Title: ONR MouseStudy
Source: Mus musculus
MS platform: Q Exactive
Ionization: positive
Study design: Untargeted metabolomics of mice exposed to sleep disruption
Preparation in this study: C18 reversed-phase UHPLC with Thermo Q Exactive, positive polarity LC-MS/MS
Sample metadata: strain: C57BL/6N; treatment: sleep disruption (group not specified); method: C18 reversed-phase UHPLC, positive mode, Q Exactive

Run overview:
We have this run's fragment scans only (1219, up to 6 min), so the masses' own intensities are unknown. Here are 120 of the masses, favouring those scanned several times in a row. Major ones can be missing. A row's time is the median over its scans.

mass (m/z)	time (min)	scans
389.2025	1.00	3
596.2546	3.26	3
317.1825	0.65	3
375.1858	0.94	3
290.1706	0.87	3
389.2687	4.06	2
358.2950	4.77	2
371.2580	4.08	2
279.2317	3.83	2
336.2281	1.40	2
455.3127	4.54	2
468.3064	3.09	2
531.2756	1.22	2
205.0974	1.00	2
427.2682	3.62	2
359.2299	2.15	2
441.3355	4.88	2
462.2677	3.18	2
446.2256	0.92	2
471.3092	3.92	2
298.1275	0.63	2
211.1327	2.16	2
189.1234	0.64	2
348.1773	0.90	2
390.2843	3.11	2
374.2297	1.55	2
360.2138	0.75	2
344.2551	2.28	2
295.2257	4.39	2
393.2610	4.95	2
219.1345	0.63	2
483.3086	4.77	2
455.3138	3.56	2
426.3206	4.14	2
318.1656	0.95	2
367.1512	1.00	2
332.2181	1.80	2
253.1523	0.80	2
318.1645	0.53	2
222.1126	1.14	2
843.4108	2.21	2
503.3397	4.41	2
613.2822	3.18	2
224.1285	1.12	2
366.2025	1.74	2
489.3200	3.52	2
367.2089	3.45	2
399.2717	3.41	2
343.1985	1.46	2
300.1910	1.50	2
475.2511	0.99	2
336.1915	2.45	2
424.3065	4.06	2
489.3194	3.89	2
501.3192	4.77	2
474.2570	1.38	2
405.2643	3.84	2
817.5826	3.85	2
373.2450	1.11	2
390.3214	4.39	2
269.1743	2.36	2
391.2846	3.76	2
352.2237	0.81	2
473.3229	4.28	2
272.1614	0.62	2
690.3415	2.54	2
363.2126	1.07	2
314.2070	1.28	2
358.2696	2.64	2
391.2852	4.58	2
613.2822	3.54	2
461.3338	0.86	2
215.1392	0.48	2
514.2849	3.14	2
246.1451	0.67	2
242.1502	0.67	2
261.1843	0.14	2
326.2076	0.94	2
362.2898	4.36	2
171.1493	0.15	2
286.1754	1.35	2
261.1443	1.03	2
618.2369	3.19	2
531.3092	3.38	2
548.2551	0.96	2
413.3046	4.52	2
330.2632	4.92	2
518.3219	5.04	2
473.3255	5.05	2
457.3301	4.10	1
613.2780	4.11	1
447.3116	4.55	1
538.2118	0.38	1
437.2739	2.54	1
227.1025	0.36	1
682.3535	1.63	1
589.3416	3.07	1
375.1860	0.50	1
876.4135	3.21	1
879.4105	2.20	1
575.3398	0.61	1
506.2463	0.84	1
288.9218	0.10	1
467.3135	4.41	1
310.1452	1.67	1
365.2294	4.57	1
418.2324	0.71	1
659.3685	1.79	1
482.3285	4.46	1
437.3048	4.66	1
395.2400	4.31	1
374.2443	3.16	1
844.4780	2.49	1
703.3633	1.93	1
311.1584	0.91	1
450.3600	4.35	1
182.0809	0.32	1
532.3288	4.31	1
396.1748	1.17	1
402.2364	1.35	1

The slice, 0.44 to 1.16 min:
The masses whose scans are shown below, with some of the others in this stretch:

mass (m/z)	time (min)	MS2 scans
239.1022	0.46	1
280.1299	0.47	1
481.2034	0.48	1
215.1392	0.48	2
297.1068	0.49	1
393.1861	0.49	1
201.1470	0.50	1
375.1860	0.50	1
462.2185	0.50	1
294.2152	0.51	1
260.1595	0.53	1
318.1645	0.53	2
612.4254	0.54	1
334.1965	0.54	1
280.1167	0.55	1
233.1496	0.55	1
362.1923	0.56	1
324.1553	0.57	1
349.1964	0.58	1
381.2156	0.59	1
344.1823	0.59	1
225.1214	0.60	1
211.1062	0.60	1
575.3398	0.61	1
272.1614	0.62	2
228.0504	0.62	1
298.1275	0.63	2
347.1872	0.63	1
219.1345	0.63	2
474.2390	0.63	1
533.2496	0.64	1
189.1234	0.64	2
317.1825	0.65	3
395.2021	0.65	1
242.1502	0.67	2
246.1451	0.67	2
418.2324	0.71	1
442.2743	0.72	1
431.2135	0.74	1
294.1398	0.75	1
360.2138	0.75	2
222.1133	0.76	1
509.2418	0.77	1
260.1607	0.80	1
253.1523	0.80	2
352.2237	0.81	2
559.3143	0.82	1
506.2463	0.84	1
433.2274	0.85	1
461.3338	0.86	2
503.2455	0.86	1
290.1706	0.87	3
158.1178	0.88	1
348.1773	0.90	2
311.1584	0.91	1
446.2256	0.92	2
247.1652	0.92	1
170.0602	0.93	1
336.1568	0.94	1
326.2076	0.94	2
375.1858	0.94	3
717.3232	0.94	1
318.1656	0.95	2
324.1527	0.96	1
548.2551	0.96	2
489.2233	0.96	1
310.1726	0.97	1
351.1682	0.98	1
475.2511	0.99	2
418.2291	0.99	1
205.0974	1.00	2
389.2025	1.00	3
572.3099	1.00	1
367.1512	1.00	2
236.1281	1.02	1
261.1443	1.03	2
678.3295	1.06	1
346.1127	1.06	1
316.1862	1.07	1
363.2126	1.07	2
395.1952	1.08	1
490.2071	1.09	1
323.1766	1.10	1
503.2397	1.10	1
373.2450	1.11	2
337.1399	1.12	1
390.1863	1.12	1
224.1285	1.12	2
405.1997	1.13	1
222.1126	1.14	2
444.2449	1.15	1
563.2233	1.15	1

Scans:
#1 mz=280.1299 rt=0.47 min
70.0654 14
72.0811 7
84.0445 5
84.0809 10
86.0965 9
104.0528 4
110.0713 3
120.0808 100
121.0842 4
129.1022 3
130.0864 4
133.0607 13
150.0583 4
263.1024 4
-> [M+H]+ of C13H17N3O4; a weak lead is Phe-Asn, NC(=O)CC(NC(=O)C(N)Cc1ccccc1)C(=O)O or something close to it.

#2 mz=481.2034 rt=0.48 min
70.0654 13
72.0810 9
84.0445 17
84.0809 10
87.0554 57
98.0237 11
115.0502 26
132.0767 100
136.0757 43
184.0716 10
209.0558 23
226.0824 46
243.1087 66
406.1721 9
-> Fragments with one fitting formula: 115.0502 C4H7N2O2+, 98.0237 C4H4NO2+, 87.0554 C3H7N2O+, 84.0445 C4H6NO+, 70.0654 C4H8N+. Often a marker: 84.0445 (glutamate or glutamine fragment); isomers are possible.

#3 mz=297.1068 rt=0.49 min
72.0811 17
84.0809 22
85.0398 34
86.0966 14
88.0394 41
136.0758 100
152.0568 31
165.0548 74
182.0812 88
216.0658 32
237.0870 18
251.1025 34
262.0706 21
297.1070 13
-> Neutral losses: H2O + NH3 to 262.0706, CH2O2 to 251.1025, C2H4O2 to 237.0870. [M+H]+ of C13H16N2O6; probably Aspartyltyrosine, NC(CC(=O)O)C(=O)NC(Cc1ccc(O)cc1)C(=O)O or a near isomer. Likely class: Carboxylic acids and derivatives.

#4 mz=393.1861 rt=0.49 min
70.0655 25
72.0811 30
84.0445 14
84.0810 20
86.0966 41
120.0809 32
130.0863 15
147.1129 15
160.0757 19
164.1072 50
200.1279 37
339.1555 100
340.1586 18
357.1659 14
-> Neutral losses: 2 H2O to 357.1659, 3 H2O to 339.1555. C16H29N2O9+; most likely C16H28N2O9 as [M+H]+. No structure assigned. This scan alone may not settle the call.

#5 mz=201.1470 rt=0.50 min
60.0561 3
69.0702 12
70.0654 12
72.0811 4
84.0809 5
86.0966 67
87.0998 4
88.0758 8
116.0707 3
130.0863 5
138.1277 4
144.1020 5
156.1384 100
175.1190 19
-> Fragments with one fitting formula: 156.1384 C9H18NO+, 69.0702 C5H9+.

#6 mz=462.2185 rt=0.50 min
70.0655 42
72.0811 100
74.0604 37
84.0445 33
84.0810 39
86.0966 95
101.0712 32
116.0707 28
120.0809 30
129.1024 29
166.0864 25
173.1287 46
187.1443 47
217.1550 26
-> Best ion formula, uncertain: C18H32N5O9+.

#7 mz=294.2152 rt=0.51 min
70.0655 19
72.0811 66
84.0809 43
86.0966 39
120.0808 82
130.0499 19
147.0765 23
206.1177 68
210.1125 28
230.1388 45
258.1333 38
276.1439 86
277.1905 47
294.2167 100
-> C16H28N3O2+; most likely C16H27N3O2 as [M+H]+. No structure assigned.
Ranked candidates for C16H27N3O2 [M+H]+: NCCCCNCCCNC(=O)CCc1ccc(O)cc1 (in silico): 9% | NCCCNCCCCNC(=O)CCc1ccc(O)cc1 (in silico): 3% | something else: 88%

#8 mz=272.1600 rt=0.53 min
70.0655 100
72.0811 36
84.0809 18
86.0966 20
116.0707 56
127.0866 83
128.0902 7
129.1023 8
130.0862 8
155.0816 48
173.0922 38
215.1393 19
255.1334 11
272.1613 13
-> Neutral losses: NH3 to 255.1334. [M+H]+ of C12H21N3O4; a weak lead is Gly-Pro-Val, CC(C)C(NC(=O)C1CCCN1C(=O)CN)C(=O)O or something close to it. Likely class: Polypeptides.

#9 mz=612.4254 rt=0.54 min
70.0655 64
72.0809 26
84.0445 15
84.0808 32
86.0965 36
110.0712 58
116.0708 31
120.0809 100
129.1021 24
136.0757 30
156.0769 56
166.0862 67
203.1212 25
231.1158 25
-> Fragments with one fitting formula: 120.0809 C8H10N+, 116.0708 C5H10NO2+, 86.0965 C5H12N+, 84.0808 C5H10N+, 70.0655 C4H8N+. Often a marker: 120.0809 (phenylalanine immonium), 86.0965 (leucine or isoleucine immonium), 84.0808 (lysine or pipecolate immonium); isomers are possible.

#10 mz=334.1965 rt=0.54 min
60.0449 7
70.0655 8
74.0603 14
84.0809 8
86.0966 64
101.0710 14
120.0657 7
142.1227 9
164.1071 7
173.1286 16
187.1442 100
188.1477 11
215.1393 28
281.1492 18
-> [M+H]+ of C14H27N3O6; a weak lead is Leu-Thr-Thr, CC(C)CC(N)C(=O)NC(C(=O)NC(C(=O)O)C(C)O)C(C)O or something close to it.
Ranked candidates for C14H27N3O6 [M+H]+: Leu-Thr-Thr, CC(C)CC(N)C(=O)NC(C(=O)NC(C(=O)O)C(C)O)C(C)O: 28% | Ile-Thr-Thr, CCC(C)C(N)C(=O)NC(C(=O)NC(C(=O)O)C(C)O)C(C)O: 8% | something else: 64%

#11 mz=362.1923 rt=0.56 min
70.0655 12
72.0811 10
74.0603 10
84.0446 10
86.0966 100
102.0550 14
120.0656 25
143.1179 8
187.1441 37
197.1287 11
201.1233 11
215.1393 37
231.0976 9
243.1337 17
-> C15H28N3O7+; most likely C15H27N3O7 as [M+H]+. No structure assigned.
Ranked candidates for C15H27N3O7 [M+H]+: Leu-Glu-Thr, CC(C)CC(N)C(=O)NC(CCC(=O)O)C(=O)NC(C(=O)O)C(C)O: 9% | Ile-Glu-Thr, CCC(C)C(N)C(=O)NC(CCC(=O)O)C(=O)NC(C(=O)O)C(C)O: 5% | Leu-Thr-Glu, CC(C)CC(N)C(=O)NC(C(=O)NC(CCC(=O)O)C(=O)O)C(C)O: 4% | something else: 82%

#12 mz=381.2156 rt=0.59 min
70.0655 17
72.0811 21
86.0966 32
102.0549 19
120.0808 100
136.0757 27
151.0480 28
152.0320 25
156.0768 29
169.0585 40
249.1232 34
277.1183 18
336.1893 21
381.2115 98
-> Fragments with one fitting formula: 120.0808 C8H10N+, 102.0549 C4H8NO2+, 86.0966 C5H12N+, 72.0811 C4H10N+, 70.0655 C4H8N+. Often a marker: 120.0808 (phenylalanine immonium), 86.0966 (leucine or isoleucine immonium), 70.0655 (proline immonium); isomers are possible.

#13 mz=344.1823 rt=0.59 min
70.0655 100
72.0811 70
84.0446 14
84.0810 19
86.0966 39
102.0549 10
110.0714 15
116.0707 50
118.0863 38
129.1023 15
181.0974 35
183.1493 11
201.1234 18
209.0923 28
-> Comes out with scan 11, and together they fit one molecule, C15H27N3O7, as [M+H]+ there and [M+H-H2O]+ here. Without that clue: [M+H]+ of C15H25N3O6; a weak lead is Glu-Val-Pro, CC(C)C(NC(=O)C(N)CCC(=O)O)C(=O)N1CCCC1C(=O)O or something close to it. Likely class: Carboxylic acids and derivatives.

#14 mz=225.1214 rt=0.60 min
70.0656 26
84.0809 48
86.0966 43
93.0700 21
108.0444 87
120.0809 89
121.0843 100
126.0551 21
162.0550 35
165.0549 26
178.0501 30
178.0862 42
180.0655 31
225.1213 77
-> Best ion formula, uncertain: C9H18N2NaO3+. Another ion of the same compound would help confirm this.

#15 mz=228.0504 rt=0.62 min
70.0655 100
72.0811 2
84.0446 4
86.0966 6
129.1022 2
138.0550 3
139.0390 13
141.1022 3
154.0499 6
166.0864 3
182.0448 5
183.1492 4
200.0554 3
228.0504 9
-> The ion is C9H10NO6+.

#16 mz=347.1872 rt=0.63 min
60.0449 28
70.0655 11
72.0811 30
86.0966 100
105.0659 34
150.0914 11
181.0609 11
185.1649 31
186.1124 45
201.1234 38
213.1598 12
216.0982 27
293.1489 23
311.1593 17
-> Fragments with one fitting formula: 105.0659 C3H9N2O2+, 86.0966 C5H12N+, 72.0811 C4H10N+, 70.0655 C4H8N+, 60.0449 C2H6NO+. Often a marker: 86.0966 (leucine or isoleucine immonium); isomers are possible.

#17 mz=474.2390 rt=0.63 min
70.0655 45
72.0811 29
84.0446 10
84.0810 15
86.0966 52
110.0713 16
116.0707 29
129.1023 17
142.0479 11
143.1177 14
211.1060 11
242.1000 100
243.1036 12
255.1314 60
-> Fragments with one fitting formula: 129.1023 C6H13N2O+, 116.0707 C5H10NO2+, 86.0966 C5H12N+, 72.0811 C4H10N+, 70.0655 C4H8N+. Often a marker: 86.0966 (leucine or isoleucine immonium), 70.0655 (proline immonium); isomers are possible.

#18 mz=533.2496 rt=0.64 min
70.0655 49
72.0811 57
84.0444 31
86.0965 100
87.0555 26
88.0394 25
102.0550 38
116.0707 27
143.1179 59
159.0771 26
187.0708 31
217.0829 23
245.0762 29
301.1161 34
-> Fragments with one fitting formula: 102.0550 C4H8NO2+, 86.0965 C5H12N+, 84.0444 C4H6NO+, 72.0811 C4H10N+, 70.0655 C4H8N+. Often a marker: 86.0965 (leucine or isoleucine immonium), 84.0444 (glutamate or glutamine fragment), 70.0655 (proline immonium); isomers are possible. Formula candidates: C27H37N2O9+ 0.08.

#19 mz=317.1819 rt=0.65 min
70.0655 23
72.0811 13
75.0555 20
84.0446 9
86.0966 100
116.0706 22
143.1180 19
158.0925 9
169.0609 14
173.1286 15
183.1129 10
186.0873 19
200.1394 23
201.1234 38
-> C13H25N4O5+; most likely C13H24N4O5 as [M+H]+. No structure assigned.

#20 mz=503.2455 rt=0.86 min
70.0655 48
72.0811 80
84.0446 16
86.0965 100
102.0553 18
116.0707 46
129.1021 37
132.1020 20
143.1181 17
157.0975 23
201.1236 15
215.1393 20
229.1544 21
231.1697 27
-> Fragments with one fitting formula: 116.0707 C5H10NO2+, 102.0553 C4H8NO2+, 86.0965 C5H12N+, 72.0811 C4H10N+, 70.0655 C4H8N+. Often a marker: 86.0965 (leucine or isoleucine immonium), 70.0655 (proline immonium); isomers are possible.

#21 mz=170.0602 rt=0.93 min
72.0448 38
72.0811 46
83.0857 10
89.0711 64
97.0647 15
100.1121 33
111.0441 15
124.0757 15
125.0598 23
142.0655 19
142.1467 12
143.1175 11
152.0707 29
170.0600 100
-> Neutral losses: CO to 142.0655. Best ion formula, uncertain: C11H8NO+. Another ion of the same compound would help confirm this. Some main peaks are unassigned, so the spectrum may be mixed.

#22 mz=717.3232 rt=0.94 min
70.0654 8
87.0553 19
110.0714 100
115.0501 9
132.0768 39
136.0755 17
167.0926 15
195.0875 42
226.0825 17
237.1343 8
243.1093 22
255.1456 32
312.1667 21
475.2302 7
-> Fragments with one fitting formula: 115.0501 C4H7N2O2+, 87.0553 C3H7N2O+, 70.0654 C4H8N+.

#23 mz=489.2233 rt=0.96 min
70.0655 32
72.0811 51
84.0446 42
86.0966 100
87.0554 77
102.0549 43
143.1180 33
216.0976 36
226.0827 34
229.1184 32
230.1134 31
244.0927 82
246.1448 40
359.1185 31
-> Fragments with one fitting formula: 102.0549 C4H8NO2+, 87.0554 C3H7N2O+, 86.0966 C5H12N+, 84.0446 C4H6NO+, 72.0811 C4H10N+. Often a marker: 86.0966 (leucine or isoleucine immonium), 84.0446 (glutamate or glutamine fragment); isomers are possible.

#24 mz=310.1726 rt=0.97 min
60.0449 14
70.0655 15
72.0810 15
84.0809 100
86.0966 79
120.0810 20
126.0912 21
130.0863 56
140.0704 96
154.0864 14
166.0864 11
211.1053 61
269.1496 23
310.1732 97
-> C13H25N3NaO4+; most likely C13H25N3O4 as [M+Na]+. No structure assigned.

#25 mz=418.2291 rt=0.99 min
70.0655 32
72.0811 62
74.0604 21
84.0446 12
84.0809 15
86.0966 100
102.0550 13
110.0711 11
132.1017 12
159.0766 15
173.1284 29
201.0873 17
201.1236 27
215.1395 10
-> Fragments with one fitting formula: 86.0966 C5H12N+, 84.0809 C5H10N+, 74.0604 C3H8NO+, 72.0811 C4H10N+, 70.0655 C4H8N+. Often a marker: 86.0966 (leucine or isoleucine immonium), 84.0809 (lysine or pipecolate immonium), 70.0655 (proline immonium); isomers are possible. Formula candidates: C17H32N5O7+ 0.10.

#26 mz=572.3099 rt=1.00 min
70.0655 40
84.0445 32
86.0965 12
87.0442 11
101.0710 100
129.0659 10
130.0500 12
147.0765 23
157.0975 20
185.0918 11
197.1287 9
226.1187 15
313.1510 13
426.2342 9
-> Fragments with one fitting formula: 147.0765 C5H11N2O3+, 130.0500 C5H8NO3+, 101.0710 C4H9N2O+, 84.0445 C4H6NO+, 70.0655 C4H8N+. Often a marker: 84.0445 (glutamate or glutamine fragment), 70.0655 (proline immonium); isomers are possible.

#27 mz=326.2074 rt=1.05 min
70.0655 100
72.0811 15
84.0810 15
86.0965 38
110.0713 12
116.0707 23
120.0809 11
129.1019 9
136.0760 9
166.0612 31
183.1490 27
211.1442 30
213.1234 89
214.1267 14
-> [M+H]+ of C16H27N3O4; a weak lead is Ile-Pro-Pro, CCC(C)C(N)C(=O)N1CCCC1C(=O)N1CCCC1C(=O)O or something close to it. Likely class: Polypeptides.

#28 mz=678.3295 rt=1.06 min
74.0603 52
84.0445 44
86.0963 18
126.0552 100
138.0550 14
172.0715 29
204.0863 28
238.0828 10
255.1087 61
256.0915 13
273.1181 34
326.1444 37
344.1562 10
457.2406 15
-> Fragments with one fitting formula: 126.0552 C6H8NO2+, 86.0963 C5H12N+, 84.0445 C4H6NO+, 74.0603 C3H8NO+. Often a marker: 86.0963 (leucine or isoleucine immonium), 84.0445 (glutamate or glutamine fragment); isomers are possible.

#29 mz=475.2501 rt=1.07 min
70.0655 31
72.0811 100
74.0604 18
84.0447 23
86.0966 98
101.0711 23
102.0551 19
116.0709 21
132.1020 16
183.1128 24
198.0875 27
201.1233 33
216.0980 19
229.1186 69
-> Fragments with one fitting formula: 101.0711 C4H9N2O+, 86.0966 C5H12N+, 84.0447 C4H6NO+, 72.0811 C4H10N+, 70.0655 C4H8N+. Often a marker: 86.0966 (leucine or isoleucine immonium), 84.0447 (glutamate or glutamine fragment), 70.0655 (proline immonium); isomers are possible.

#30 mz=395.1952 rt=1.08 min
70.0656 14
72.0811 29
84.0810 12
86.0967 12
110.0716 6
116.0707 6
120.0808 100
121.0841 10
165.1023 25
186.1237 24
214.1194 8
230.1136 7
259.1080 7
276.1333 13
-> [M+H]+ of C18H26N4O6; probably Phe-Gln-Thr, CC(O)C(NC(=O)C(CCC(N)=O)NC(=O)C(N)Cc1ccccc1)C(=O)O or a near isomer. Likely class: Polypeptides.

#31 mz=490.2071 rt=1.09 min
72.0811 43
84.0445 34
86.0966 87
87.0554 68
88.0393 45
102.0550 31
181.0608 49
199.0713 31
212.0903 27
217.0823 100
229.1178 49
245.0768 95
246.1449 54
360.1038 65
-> Fragments with one fitting formula: 88.0393 C3H6NO2+, 87.0554 C3H7N2O+, 86.0966 C5H12N+, 84.0445 C4H6NO+, 72.0811 C4H10N+. Often a marker: 86.0966 (leucine or isoleucine immonium), 84.0445 (glutamate or glutamine fragment); isomers are possible.

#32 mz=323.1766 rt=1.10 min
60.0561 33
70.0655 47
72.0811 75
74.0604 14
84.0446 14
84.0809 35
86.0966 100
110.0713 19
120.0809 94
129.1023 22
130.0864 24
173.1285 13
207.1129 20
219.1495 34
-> Fragments with one fitting formula: 120.0809 C8H10N+, 86.0966 C5H12N+, 84.0809 C5H10N+, 72.0811 C4H10N+, 70.0655 C4H8N+. Often a marker: 120.0809 (phenylalanine immonium), 86.0966 (leucine or isoleucine immonium), 84.0809 (lysine or pipecolate immonium); isomers are possible. Formula candidates: C20H23N2O2+ 0.14.

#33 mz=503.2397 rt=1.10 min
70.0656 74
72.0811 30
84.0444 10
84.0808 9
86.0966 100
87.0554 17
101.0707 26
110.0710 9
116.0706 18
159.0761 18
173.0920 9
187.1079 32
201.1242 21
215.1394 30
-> Fragments with one fitting formula: 159.0761 C6H11N2O3+, 101.0707 C4H9N2O+, 86.0966 C5H12N+, 72.0811 C4H10N+, 70.0656 C4H8N+. Often a marker: 86.0966 (leucine or isoleucine immonium), 70.0656 (proline immonium); isomers are possible.

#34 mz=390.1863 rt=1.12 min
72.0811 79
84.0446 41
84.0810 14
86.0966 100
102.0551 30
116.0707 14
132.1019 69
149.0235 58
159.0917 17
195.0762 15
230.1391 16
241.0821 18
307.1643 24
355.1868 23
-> [M+H]+ of C16H27N3O8; a weak lead is Glu-Glu-Leu, CC(C)CC(NC(=O)C(CCC(=O)O)NC(=O)C(N)CCC(=O)O)C(=O)O or something close to it. Likely class: Polypeptides. This scan alone may not settle the call.
Ranked candidates for C16H27N3O8 [M+H]+: Glu-Glu-Leu, CC(C)CC(NC(=O)C(CCC(=O)O)NC(=O)C(N)CCC(=O)O)C(=O)O: 28% | Glu-Glu-Ile, CCC(C)C(NC(=O)C(CCC(=O)O)NC(=O)C(N)CCC(=O)O)C(=O)O: 8% | something else: 64%

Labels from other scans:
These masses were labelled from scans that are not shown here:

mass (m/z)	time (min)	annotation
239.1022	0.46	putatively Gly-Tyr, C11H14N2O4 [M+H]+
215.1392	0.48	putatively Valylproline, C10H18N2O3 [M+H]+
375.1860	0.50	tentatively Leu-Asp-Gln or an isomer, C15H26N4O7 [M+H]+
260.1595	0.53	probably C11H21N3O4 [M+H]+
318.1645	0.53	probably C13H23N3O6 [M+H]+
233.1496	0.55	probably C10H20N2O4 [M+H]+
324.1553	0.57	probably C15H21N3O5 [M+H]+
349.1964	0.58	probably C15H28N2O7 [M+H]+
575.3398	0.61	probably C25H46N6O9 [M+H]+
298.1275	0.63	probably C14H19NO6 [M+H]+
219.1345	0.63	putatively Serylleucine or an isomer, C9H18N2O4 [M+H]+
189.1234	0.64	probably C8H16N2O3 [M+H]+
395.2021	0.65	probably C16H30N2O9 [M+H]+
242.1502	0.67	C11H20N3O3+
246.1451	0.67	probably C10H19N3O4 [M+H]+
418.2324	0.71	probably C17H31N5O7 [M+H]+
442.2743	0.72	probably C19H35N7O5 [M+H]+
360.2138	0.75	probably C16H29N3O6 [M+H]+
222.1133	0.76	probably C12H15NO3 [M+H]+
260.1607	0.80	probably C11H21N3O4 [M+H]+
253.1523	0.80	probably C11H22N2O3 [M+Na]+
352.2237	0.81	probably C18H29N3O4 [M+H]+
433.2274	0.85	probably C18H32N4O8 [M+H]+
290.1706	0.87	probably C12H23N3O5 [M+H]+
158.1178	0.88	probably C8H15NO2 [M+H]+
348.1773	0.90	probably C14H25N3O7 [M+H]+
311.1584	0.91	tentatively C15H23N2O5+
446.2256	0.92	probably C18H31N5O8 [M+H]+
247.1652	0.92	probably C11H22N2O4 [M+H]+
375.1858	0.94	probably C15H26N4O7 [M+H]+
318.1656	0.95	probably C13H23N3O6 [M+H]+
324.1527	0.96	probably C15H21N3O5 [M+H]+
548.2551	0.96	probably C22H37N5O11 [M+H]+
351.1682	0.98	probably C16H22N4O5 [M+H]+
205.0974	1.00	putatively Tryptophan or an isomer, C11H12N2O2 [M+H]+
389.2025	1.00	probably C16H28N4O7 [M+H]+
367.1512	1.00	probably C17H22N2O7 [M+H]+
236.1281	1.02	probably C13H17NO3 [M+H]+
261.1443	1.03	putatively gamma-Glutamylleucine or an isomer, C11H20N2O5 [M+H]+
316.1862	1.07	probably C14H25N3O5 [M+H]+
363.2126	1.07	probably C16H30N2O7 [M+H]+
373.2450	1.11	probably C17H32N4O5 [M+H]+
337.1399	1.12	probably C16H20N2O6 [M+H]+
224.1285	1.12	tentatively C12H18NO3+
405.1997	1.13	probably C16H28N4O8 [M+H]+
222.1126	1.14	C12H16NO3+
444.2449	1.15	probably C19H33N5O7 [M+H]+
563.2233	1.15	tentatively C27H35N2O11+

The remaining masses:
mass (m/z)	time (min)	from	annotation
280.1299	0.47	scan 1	tentatively Phe-Asn or an isomer, C13H17N3O4 [M+H]+
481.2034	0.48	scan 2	unassigned
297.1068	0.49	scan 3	likely Aspartyltyrosine or an isomer, C13H16N2O6 [M+H]+
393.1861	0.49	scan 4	probably C16H28N2O9 [M+H]+
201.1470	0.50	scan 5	unassigned
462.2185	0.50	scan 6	tentatively C18H32N5O9+
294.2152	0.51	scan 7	probably C16H27N3O2 [M+H]+
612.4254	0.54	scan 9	unassigned
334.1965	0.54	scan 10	tentatively Leu-Thr-Thr or an isomer, C14H27N3O6 [M+H]+
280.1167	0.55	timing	probably [M+H-H2O]+ of the molecule that gives 298.1275 (C14H19NO6)
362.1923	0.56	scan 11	probably C15H27N3O7 [M+H]+
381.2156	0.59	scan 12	unassigned
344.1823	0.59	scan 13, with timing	tentatively Glu-Val-Pro or an isomer, C15H25N3O6 [M+H]+, though it may just be [M+H-H2O]+ of the molecule that gives 362.1923 (C15H27N3O7)
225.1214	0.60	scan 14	tentatively C9H18N2NaO3+
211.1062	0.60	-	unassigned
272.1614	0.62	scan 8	tentatively Gly-Pro-Val or an isomer, C12H21N3O4 [M+H]+
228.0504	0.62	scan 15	probably C9H10NO6+
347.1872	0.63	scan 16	unassigned
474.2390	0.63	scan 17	unassigned
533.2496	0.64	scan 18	unassigned
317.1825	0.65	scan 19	probably C13H24N4O5 [M+H]+
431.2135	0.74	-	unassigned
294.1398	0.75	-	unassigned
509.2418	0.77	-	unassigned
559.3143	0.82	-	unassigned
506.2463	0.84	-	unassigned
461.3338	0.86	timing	probably [2M+H]+ of the molecule that gives 253.1523 (C11H22N2O3)
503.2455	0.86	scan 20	unassigned
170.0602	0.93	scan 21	tentatively C11H8NO+ (the spectrum may be mixed)
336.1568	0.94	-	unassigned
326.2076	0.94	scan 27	tentatively Ile-Pro-Pro or an isomer, C16H27N3O4 [M+H]+
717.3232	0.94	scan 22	unassigned
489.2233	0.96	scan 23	unassigned
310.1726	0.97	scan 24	probably C13H25N3O4 [M+Na]+
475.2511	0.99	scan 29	unassigned
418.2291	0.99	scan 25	unassigned
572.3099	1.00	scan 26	unassigned
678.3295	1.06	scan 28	unassigned
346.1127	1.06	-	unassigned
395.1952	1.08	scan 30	likely Phe-Gln-Thr or an isomer, C18H26N4O6 [M+H]+
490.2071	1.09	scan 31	unassigned
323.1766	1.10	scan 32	unassigned
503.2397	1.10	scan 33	unassigned
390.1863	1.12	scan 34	tentatively Glu-Glu-Leu or an isomer, C16H27N3O8 [M+H]+

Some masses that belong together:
- At 0.63 min, 2 masses probably come from one molecule, C14H19NO6: 298.1275 [M+H]+ and 280.1167 [M+H-H2O]+.
- At 0.80 min, 2 masses probably come from one molecule, C11H22N2O3: 253.1523 [M+Na]+ and 461.3338 [2M+H]+.